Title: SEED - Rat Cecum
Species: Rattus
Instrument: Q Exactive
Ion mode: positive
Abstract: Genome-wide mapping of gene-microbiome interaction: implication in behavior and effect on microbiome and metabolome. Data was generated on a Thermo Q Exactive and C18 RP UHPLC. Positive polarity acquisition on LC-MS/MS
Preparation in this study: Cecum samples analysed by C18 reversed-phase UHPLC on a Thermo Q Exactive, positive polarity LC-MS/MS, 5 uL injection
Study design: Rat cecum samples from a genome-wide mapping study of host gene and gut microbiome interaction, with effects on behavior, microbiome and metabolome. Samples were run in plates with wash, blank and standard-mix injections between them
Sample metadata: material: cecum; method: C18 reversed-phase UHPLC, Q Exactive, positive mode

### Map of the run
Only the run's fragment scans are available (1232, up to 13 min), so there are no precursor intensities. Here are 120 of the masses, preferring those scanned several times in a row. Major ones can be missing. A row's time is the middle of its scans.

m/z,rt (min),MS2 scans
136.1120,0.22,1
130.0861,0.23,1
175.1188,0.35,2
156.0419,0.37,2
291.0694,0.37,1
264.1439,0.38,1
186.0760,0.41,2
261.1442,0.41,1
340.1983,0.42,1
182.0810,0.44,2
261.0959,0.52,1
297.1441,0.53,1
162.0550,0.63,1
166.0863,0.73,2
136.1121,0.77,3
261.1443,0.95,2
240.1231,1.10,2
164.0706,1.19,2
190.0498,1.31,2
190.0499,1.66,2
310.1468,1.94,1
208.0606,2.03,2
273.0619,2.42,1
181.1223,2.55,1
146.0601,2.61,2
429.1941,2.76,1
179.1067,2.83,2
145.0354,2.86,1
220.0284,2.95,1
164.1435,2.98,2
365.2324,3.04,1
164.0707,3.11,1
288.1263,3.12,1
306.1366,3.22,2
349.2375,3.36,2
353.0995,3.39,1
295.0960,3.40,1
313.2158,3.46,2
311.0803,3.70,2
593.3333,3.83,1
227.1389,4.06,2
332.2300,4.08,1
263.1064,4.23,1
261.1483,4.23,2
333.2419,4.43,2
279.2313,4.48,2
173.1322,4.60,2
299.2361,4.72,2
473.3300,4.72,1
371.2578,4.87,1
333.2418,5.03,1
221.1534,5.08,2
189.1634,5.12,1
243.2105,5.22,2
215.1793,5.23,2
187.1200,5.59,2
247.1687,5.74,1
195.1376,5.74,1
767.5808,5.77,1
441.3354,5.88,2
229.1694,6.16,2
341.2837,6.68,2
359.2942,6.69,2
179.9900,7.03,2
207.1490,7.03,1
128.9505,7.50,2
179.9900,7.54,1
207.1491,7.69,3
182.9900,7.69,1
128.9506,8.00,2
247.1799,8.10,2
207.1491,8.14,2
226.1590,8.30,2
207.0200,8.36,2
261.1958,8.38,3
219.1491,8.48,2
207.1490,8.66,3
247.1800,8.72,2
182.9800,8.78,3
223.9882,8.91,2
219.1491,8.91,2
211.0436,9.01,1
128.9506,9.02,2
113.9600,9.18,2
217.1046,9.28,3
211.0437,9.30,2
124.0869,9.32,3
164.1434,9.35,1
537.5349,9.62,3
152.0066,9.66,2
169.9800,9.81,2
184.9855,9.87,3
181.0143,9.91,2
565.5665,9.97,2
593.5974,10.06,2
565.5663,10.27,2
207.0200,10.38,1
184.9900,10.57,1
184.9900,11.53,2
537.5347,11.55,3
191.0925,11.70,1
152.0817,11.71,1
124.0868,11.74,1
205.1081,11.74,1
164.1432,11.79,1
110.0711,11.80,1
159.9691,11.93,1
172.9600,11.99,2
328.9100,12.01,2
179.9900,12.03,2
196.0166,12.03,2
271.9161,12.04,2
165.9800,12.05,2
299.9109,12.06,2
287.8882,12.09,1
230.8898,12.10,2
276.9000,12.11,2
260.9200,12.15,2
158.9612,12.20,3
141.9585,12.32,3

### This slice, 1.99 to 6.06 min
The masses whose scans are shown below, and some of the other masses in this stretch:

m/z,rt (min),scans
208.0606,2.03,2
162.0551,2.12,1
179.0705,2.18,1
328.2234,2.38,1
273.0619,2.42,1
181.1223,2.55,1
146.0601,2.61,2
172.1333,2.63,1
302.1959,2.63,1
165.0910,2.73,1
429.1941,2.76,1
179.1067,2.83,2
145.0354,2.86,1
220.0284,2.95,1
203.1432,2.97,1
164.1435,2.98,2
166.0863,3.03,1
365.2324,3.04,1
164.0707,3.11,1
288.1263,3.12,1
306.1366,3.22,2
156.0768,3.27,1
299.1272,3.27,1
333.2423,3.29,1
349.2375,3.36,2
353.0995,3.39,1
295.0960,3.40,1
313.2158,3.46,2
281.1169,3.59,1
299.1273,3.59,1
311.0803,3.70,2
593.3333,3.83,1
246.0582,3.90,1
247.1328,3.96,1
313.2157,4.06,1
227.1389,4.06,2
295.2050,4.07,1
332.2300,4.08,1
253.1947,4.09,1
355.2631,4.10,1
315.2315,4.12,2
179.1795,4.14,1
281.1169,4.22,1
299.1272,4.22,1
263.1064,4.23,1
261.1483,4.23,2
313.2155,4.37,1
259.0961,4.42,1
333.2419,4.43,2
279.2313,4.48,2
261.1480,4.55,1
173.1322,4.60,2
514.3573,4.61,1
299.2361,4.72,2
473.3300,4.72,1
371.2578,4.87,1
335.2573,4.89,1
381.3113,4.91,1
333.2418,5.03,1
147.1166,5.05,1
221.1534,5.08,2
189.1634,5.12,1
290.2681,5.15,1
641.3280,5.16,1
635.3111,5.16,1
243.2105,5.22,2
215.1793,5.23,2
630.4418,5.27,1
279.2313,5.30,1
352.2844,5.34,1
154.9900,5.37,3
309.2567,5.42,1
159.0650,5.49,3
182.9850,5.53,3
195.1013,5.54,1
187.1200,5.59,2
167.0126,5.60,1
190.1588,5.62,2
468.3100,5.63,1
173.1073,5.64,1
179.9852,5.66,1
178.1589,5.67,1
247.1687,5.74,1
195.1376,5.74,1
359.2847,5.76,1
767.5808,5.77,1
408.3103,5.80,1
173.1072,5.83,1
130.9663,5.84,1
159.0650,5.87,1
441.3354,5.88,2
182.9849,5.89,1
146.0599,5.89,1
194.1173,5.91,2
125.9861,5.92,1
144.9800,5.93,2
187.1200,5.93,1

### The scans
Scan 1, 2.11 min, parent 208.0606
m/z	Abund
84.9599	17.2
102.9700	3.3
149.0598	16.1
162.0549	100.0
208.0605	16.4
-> C10H10NO4+; most likely C10H9NO4 as [M+H]+. No structure assigned. (p = 0.91).
Fragment ions:
208.0605: C10H10NO4+ precursor
162.0549: C9H8NO2+
149.0598: C9H9O2+

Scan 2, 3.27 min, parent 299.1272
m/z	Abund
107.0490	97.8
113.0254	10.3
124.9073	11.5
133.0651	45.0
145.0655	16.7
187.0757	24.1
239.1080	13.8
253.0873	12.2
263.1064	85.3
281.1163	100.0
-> [M+H]+, C18H18O4, O=C1OCC(Cc2cccc(O)c2)C1Cc1cccc(O)c1, Enterolactone [level 2]. (Furanoid lignans).
Fragment ions:
281.1163: C18H17O3+
263.1064: C18H15O2+
187.0757: C12H11O2+
145.0655: C10H9O+
133.0651: C9H9O+
107.0490: C7H7O+ (piece *Cc1cccc(O)c1)

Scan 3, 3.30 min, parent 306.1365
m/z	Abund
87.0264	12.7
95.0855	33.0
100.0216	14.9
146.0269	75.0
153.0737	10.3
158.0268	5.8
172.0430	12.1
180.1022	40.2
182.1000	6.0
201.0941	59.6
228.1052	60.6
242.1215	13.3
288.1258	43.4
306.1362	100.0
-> C13H24NO5S+; most likely C13H23NO5S as [M+H]+. No structure assigned. (p = 0.98). Likely class: Carboxylic acids and derivatives.
Fragment ions:
306.1362: C13H24NO5S+ precursor
288.1258: C13H22NO4S+
242.1215: C12H20NO2S+
228.1052: C11H18NO2S+
201.0941: C10H17O2S+
182.1000: C10H16NS+
180.1022: C10H14NO2+
172.0430: C7H10NO2S+
158.0268: C6H8NO2S+
153.0737: C9H13S+
146.0269: C5H8NO2S+
100.0216: C4H6NS+
95.0855: C7H11+
87.0264: C4H7S+

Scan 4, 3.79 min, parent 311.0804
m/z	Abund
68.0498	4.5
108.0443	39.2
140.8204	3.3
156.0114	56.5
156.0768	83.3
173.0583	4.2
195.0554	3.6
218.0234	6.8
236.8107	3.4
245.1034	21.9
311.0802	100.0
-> [M+H]+, C12H14N4O4S, COc1cc(NS(=O)(=O)c2ccc(N)cc2)nc(OC)n1, Sulfadimethoxine [level 2]. Compound class: Benzenoids > Benzene and substituted derivatives.
Fragment ions:
311.0802: C12H15N4O4S+ precursor
245.1034: C12H13N4O2+
218.0234: C6H8N3O4S+ (piece *S(=O)(=O)Nc1cc(OC)nc(OC)n1)
156.0768: C6H10N3O2+ (piece *Nc1cc(OC)nc(OC)n1)
156.0114: C6H6NO2S+ (piece *S(=O)(=O)c1ccc(N)cc1)
108.0443: C6H6NO+

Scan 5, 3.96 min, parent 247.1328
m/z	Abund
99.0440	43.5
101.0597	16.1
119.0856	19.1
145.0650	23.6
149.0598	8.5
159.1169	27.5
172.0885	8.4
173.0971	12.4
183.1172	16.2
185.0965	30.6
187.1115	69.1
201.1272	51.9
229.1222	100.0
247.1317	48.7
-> The ion is C15H19O3+. (p = 1.00).
Fragment ions:
247.1317: C15H19O3+ precursor
229.1222: C15H17O2+
201.1272: C14H17O+
187.1115: C13H15O+
185.0965: C13H13O+
183.1172: C14H15+
159.1169: C12H15+
149.0598: C9H9O2+
145.0650: C10H9O+
119.0856: C9H11+
101.0597: C5H9O2+
99.0440: C5H7O2+

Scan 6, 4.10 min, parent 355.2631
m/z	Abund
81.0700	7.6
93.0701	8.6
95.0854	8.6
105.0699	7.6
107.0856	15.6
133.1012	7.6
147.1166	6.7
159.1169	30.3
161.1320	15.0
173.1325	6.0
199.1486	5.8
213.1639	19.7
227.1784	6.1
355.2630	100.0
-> The ion is C24H35O2+. (p = 1.00).
Fragment ions:
355.2630: C24H35O2+ precursor
227.1784: C17H23+
213.1639: C16H21+
199.1486: C15H19+
173.1325: C13H17+
161.1320: C12H17+
159.1169: C12H15+
147.1166: C11H15+
133.1012: C10H13+
107.0856: C8H11+
105.0699: C8H9+
95.0854: C7H11+
93.0701: C7H9+
81.0700: C6H9+

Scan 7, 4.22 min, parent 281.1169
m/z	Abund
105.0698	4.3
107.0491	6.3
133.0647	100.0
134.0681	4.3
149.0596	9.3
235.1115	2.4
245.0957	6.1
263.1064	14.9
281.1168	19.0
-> The ion is C18H17O3+. (p = 0.98). Likely class: Furanoid lignans.
Fragment ions:
281.1168: C18H17O3+ precursor
263.1064: C18H15O2+
245.0957: C18H13O+
149.0596: C9H9O2+
133.0647: C9H9O+
107.0491: C7H7O+
105.0698: C8H9+

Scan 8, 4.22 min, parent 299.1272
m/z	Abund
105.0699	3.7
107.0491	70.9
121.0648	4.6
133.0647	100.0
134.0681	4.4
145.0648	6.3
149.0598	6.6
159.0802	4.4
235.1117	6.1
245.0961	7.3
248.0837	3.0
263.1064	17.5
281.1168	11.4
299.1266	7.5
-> [M+H]+, C18H18O4, O=C1OCC(Cc2cccc(O)c2)C1Cc1cccc(O)c1, Enterolactone [level 2].
Fragment ions:
299.1266: C18H19O4+ precursor
281.1168: C18H17O3+
263.1064: C18H15O2+
245.0961: C18H13O+
235.1117: C17H15O+
159.0802: C11H11O+
149.0598: C9H9O2+
145.0648: C10H9O+
133.0647: C9H9O+
121.0648: C8H9O+
107.0491: C7H7O+ (piece *Cc1cccc(O)c1)
105.0699: C8H9+

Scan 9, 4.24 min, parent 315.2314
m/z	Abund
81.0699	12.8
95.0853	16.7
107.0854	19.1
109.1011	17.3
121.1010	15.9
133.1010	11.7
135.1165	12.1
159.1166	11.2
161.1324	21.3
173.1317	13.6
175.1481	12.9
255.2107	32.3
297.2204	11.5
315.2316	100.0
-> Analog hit: Androsterone | CC12CCC3C(CCC4CC(O)CCC43C)C1CCC2=O | [M+H-H2O]+ | delta +42.0106 | +C2H2O. Ion formula C21H31O2+. Most simply an acetyl group added, position undetermined. The link is tentative.
Fragment ions:
315.2316: C21H31O2+ precursor
297.2204: C21H29O+
255.2107: C19H27+
175.1481: C13H19+
173.1317: C13H17+
161.1324: C12H17+
159.1166: C12H15+
135.1165: C10H15+
133.1010: C10H13+
121.1010: C9H13+
109.1011: C8H13+
107.0854: C8H11+
95.0853: C7H11+
81.0699: C6H9+

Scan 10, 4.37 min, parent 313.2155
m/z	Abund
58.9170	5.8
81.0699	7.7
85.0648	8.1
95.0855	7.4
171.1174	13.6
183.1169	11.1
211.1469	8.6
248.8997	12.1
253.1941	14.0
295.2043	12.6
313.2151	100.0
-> The ion is C21H29O2+. (p = 1.00).
Fragment ions:
313.2151: C21H29O2+ precursor
253.1941: C19H25+
183.1169: C14H15+
171.1174: C13H15+
95.0855: C7H11+
85.0648: C5H9O+
81.0699: C6H9+

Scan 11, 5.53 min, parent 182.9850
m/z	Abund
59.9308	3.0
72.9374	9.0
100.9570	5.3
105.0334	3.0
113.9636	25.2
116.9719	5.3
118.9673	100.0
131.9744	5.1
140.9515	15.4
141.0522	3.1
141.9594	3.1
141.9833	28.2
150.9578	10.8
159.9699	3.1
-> Reads as inorganic or metal-containing ion. (p = 0.80)

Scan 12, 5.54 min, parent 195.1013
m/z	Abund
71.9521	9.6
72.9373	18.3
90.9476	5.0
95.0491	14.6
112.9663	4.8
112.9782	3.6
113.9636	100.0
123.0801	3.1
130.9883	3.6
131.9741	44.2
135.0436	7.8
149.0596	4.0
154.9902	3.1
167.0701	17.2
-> C11H15O3+; most likely C11H14O3 as [M+H]+. No structure assigned. Much of the strong signal is not assigned to this ion.

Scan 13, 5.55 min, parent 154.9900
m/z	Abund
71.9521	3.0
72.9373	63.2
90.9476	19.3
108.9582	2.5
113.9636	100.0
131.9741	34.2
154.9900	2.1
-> Reads as inorganic or metal-containing ion. (p = 0.80)

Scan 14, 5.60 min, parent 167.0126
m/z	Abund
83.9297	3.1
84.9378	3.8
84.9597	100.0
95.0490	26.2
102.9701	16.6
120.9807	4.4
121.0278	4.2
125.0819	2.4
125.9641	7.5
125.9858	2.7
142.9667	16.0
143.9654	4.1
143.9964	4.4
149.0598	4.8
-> Reads as inorganic or metal-containing ion. (p = 0.80)

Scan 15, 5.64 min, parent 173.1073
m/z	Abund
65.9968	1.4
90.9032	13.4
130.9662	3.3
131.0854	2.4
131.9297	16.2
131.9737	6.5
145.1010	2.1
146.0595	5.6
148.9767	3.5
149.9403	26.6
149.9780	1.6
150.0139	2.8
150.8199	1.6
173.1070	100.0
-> Reads as inorganic or metal-containing ion. A better scan would help confirm this. (p = 0.78)

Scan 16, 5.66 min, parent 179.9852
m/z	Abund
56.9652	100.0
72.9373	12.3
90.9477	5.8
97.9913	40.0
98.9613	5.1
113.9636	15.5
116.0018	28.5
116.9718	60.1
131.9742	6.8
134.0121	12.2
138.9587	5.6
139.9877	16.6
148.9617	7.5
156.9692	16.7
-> Reads as inorganic or metal-containing ion. (p = 0.80)

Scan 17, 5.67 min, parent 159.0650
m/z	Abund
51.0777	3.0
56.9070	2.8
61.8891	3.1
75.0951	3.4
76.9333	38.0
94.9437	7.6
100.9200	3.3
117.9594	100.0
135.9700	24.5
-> Reads as inorganic or metal-containing ion. (p = 0.80)

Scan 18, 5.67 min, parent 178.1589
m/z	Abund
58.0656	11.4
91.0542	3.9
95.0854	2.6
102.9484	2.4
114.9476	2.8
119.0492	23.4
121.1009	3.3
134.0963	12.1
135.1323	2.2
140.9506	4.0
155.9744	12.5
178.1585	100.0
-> Ion formula probably C12H20N+.

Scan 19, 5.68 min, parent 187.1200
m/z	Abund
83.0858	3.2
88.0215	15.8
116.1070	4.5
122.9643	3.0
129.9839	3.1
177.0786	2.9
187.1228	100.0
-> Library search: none. Formula: undetermined. Small ions: 116.1070 C6H14NO+, 83.0858 C6H11+.

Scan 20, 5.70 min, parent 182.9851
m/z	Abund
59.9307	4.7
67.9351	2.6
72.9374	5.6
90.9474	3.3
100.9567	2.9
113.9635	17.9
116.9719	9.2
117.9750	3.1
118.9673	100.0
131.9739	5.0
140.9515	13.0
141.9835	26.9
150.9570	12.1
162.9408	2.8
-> Reads as inorganic or metal-containing ion. (p = 0.80)

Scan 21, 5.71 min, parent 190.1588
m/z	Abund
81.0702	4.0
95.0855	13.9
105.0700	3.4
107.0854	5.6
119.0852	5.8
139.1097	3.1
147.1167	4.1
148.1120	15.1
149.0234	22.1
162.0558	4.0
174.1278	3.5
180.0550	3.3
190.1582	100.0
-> The ion is C13H20N+. (p = 0.95).
Fragment ions:
190.1582: C13H20N+ precursor
174.1278: C12H16N+
148.1120: C10H14N+
147.1167: C11H15+
119.0852: C9H11+
107.0854: C8H11+
105.0700: C8H9+
95.0855: C7H11+
81.0702: C6H9+

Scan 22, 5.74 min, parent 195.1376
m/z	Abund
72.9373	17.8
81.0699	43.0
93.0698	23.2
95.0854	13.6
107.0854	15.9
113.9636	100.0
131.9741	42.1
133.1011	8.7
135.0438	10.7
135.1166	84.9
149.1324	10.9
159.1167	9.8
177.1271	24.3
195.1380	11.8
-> C12H19O2+; most likely C12H18O2 as [M+H]+. No structure assigned. (p = 0.96). Likely class: Lactones.
Fragment ions:
195.1380: C12H19O2+ precursor
177.1271: C12H17O+
159.1167: C12H15+
149.1324: C11H17+
135.1166: C10H15+
133.1011: C10H13+
107.0854: C8H11+
95.0854: C7H11+
93.0698: C7H9+
81.0699: C6H9+

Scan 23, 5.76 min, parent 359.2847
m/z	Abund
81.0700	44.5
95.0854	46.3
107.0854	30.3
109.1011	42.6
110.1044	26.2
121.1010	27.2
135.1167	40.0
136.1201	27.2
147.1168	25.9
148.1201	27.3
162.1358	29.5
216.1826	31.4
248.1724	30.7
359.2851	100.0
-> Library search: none. Formula: undetermined. Small ions: 147.1168 C11H15+, 135.1167 C10H15+, 121.1010 C9H13+, 109.1011 C8H13+, 107.0854 C8H11+, 95.0854 C7H11+, 81.0700 C6H9+.

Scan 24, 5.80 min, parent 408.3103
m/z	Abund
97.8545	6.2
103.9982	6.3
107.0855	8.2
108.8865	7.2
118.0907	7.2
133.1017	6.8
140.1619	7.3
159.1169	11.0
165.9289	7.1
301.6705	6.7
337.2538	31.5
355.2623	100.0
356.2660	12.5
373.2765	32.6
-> C24H42NO4+; most likely C24H38O4 as [M+NH4]+. No structure assigned. (p = 0.93).
Possible structures for C24H38O4 [M+NH4]+ (probability):
12alpha-hydroxy-3-oxo-5beta-cholan-24-oate, CC(CCC(=O)O)C1CCC2C3CCC4CC(=O)CCC4(C)C3CC(O)C12C, p=0.28
7alpha-hydroxy-3-oxo-5beta-cholan-24-oate, CC(CCC(=O)O)C1CCC2C3C(O)CC4CC(=O)CCC4(C)C3CCC12C, p=0.21
CC(CCC(=O)O)C1CCC2C3CC(=O)C4CC(O)CCC4(C)C3CCC12C, p=0.03
not listed, p=0.48
Fragment ions:
355.2623: C24H35O2+
159.1169: C12H15+
133.1017: C10H13+
107.0855: C8H11+

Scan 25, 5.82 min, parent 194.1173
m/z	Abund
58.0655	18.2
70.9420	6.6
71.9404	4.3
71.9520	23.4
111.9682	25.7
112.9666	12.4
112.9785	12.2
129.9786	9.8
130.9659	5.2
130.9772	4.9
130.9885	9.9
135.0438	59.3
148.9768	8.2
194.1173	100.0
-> C11H16NO2+; most likely C11H16NO2 as [M]+. No structure assigned.

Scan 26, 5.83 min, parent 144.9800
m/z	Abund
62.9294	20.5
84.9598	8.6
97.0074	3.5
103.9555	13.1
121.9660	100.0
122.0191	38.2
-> Reads as inorganic or metal-containing ion. (p = 0.80)

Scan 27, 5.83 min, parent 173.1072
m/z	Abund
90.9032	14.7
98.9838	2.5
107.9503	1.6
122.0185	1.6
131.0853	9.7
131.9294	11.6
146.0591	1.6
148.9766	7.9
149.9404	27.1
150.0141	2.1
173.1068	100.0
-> Reads as inorganic or metal-containing ion. A better scan would help confirm this. (p = 0.78)

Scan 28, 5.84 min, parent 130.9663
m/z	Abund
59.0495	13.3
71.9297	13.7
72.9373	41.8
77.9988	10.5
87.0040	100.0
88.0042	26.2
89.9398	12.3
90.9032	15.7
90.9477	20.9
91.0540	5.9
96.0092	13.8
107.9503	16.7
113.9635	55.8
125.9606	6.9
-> Reads as inorganic or metal-containing ion. (p = 0.80)

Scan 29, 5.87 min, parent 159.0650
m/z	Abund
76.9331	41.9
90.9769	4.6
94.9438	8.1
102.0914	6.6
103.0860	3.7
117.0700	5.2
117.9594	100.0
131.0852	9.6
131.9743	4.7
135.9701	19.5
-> Reads as inorganic or metal-containing ion. (p = 0.80)

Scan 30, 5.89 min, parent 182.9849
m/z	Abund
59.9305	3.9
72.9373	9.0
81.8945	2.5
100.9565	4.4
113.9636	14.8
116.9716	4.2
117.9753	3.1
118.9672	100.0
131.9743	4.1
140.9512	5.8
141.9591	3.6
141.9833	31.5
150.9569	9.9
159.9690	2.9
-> Reads as inorganic or metal-containing ion. (p = 0.80)

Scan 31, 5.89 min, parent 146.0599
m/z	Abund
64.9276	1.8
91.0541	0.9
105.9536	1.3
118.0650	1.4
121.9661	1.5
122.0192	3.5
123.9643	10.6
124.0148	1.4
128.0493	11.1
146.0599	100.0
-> The ion is C9H8NO+.

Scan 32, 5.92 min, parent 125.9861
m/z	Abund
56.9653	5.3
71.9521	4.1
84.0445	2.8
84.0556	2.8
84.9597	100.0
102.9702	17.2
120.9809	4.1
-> Probably not a sample metabolite as such: calcium adduct ion, CaC3H4NO2+. (p = 0.65)

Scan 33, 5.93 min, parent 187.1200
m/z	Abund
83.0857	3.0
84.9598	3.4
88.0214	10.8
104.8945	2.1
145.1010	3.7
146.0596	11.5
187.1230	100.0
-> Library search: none. Formula: undetermined. Small ions: 83.0857 C6H11+.

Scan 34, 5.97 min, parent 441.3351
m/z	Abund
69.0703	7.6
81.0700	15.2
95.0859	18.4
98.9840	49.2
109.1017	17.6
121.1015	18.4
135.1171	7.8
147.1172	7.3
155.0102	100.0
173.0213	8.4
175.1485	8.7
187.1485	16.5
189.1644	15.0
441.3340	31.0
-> Ion formula probably C29H45O3+. A better scan would help confirm this. Much of the strong signal is not assigned to this ion.

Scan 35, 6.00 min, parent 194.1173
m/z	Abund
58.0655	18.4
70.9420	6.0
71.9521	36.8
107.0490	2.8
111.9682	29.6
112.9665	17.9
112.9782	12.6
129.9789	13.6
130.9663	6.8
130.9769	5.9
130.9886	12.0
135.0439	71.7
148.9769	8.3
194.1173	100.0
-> C11H16NO2+; most likely C11H16NO2 as [M]+. No structure assigned.

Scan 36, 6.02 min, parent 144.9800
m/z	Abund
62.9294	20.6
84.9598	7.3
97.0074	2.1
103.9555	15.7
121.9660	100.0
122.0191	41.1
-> Reads as inorganic or metal-containing ion. (p = 0.80)

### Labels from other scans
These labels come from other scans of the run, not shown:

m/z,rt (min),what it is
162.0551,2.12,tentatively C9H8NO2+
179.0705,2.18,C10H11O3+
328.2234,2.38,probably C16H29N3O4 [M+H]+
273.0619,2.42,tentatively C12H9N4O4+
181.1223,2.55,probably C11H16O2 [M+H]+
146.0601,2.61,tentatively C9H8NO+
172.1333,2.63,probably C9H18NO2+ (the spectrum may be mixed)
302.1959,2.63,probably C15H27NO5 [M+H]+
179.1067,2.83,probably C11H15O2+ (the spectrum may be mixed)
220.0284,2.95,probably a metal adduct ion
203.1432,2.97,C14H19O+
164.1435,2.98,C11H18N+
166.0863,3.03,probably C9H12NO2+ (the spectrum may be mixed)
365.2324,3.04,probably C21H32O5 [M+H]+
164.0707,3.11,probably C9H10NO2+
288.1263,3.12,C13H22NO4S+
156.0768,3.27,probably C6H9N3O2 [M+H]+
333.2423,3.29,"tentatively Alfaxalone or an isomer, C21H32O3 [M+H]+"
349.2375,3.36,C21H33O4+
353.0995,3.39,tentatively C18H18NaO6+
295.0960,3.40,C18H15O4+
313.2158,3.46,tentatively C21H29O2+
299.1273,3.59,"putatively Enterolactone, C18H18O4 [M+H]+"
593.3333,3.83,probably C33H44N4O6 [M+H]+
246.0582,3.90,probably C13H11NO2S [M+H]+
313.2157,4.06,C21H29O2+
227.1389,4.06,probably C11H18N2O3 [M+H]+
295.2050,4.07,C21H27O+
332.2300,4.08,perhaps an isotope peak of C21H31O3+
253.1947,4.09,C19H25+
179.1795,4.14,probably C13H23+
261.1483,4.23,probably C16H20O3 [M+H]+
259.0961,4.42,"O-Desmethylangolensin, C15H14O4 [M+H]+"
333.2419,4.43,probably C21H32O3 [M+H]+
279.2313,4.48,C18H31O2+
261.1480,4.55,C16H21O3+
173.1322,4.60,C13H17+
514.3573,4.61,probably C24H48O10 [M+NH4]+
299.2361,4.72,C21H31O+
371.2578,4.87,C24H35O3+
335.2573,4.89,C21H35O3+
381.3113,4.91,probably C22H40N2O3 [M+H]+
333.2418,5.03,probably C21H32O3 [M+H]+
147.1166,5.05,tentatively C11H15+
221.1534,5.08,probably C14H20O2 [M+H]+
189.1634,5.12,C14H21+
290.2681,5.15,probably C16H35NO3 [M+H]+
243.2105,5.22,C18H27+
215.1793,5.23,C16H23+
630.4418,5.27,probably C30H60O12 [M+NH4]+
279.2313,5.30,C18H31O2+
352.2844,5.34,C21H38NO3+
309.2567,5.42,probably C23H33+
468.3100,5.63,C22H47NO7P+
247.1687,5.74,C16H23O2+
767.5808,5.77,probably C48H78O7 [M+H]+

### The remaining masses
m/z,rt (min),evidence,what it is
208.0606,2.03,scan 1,probably C10H9NO4 [M+H]+
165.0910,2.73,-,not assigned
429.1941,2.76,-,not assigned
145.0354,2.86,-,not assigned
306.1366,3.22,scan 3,probably C13H23NO5S [M+H]+
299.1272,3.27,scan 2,"putatively Enterolactone, C18H18O4 [M+H]+"
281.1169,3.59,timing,probably [M+H-H2O]+ of the molecule that gives 299.1273 (putatively Enterolactone)
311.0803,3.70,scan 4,"putatively Sulfadimethoxine, C12H14N4O4S [M+H]+, often an added standard"
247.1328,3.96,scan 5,C15H19O3+
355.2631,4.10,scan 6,C24H35O2+
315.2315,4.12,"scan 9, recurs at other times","C21H31O2+ (perhaps background, or a peak's tail)"
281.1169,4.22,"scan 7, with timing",probably [M+H-H2O]+ of the molecule that gives 299.1272 (putatively Enterolactone)
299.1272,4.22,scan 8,"putatively Enterolactone, C18H18O4 [M+H]+"
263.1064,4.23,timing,probably [M+H-2H2O]+ of the molecule that gives 299.1272 (putatively Enterolactone)
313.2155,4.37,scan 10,C21H29O2+
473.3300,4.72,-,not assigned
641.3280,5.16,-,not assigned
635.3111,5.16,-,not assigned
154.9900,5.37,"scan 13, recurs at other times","probably an inorganic or metal-containing ion (perhaps background, or a peak's tail)"
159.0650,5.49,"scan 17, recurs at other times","probably an inorganic or metal-containing ion (perhaps background, or a peak's tail)"
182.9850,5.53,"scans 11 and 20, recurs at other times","probably an inorganic or metal-containing ion (perhaps background, or a peak's tail)"
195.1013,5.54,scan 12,probably C11H14O3 [M+H]+ (the spectrum may be mixed)
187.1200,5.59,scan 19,not assigned
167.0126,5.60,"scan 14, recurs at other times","probably an inorganic or metal-containing ion (perhaps background, or a peak's tail)"
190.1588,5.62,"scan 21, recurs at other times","C13H20N+ (perhaps background, or a peak's tail)"
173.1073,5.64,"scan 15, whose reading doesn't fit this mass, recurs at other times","not assigned (perhaps background, or a peak's tail)"
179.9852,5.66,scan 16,probably an inorganic or metal-containing ion
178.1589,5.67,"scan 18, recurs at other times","tentatively C12H20N+ (perhaps background, or a peak's tail)"
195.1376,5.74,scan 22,probably C12H18O2 [M+H]+
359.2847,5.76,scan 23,not assigned
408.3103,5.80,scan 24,probably C24H38O4 [M+NH4]+
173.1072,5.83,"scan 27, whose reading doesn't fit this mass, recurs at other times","not assigned (perhaps background, or a peak's tail)"
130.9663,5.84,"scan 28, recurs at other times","probably an inorganic or metal-containing ion (perhaps background, or a peak's tail)"
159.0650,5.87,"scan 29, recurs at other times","probably an inorganic or metal-containing ion (perhaps background, or a peak's tail)"
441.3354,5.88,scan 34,tentatively C29H45O3+ (the spectrum may be mixed)
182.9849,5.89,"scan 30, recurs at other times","probably an inorganic or metal-containing ion (perhaps background, or a peak's tail)"
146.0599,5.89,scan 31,probably C9H8NO+
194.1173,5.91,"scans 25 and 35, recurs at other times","probably C11H16NO2 [M]+ (perhaps background, or a peak's tail)"
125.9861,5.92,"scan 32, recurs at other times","probably a calcium adduct ion (perhaps background, or a peak's tail)"
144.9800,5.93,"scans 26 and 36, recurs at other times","probably an inorganic or metal-containing ion (perhaps background, or a peak's tail)"
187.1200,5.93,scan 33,not assigned

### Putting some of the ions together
- At 3.59 min, 2 masses probably come from one molecule, putatively Enterolactone (C18H18O4): 299.1273 [M+H]+ and 281.1169 [M+H-H2O]+.
- At 4.22 min, 3 masses probably come from one molecule, putatively Enterolactone (C18H18O4): 299.1272 [M+H]+, 281.1169 [M+H-H2O]+ and 263.1064 [M+H-2H2O]+.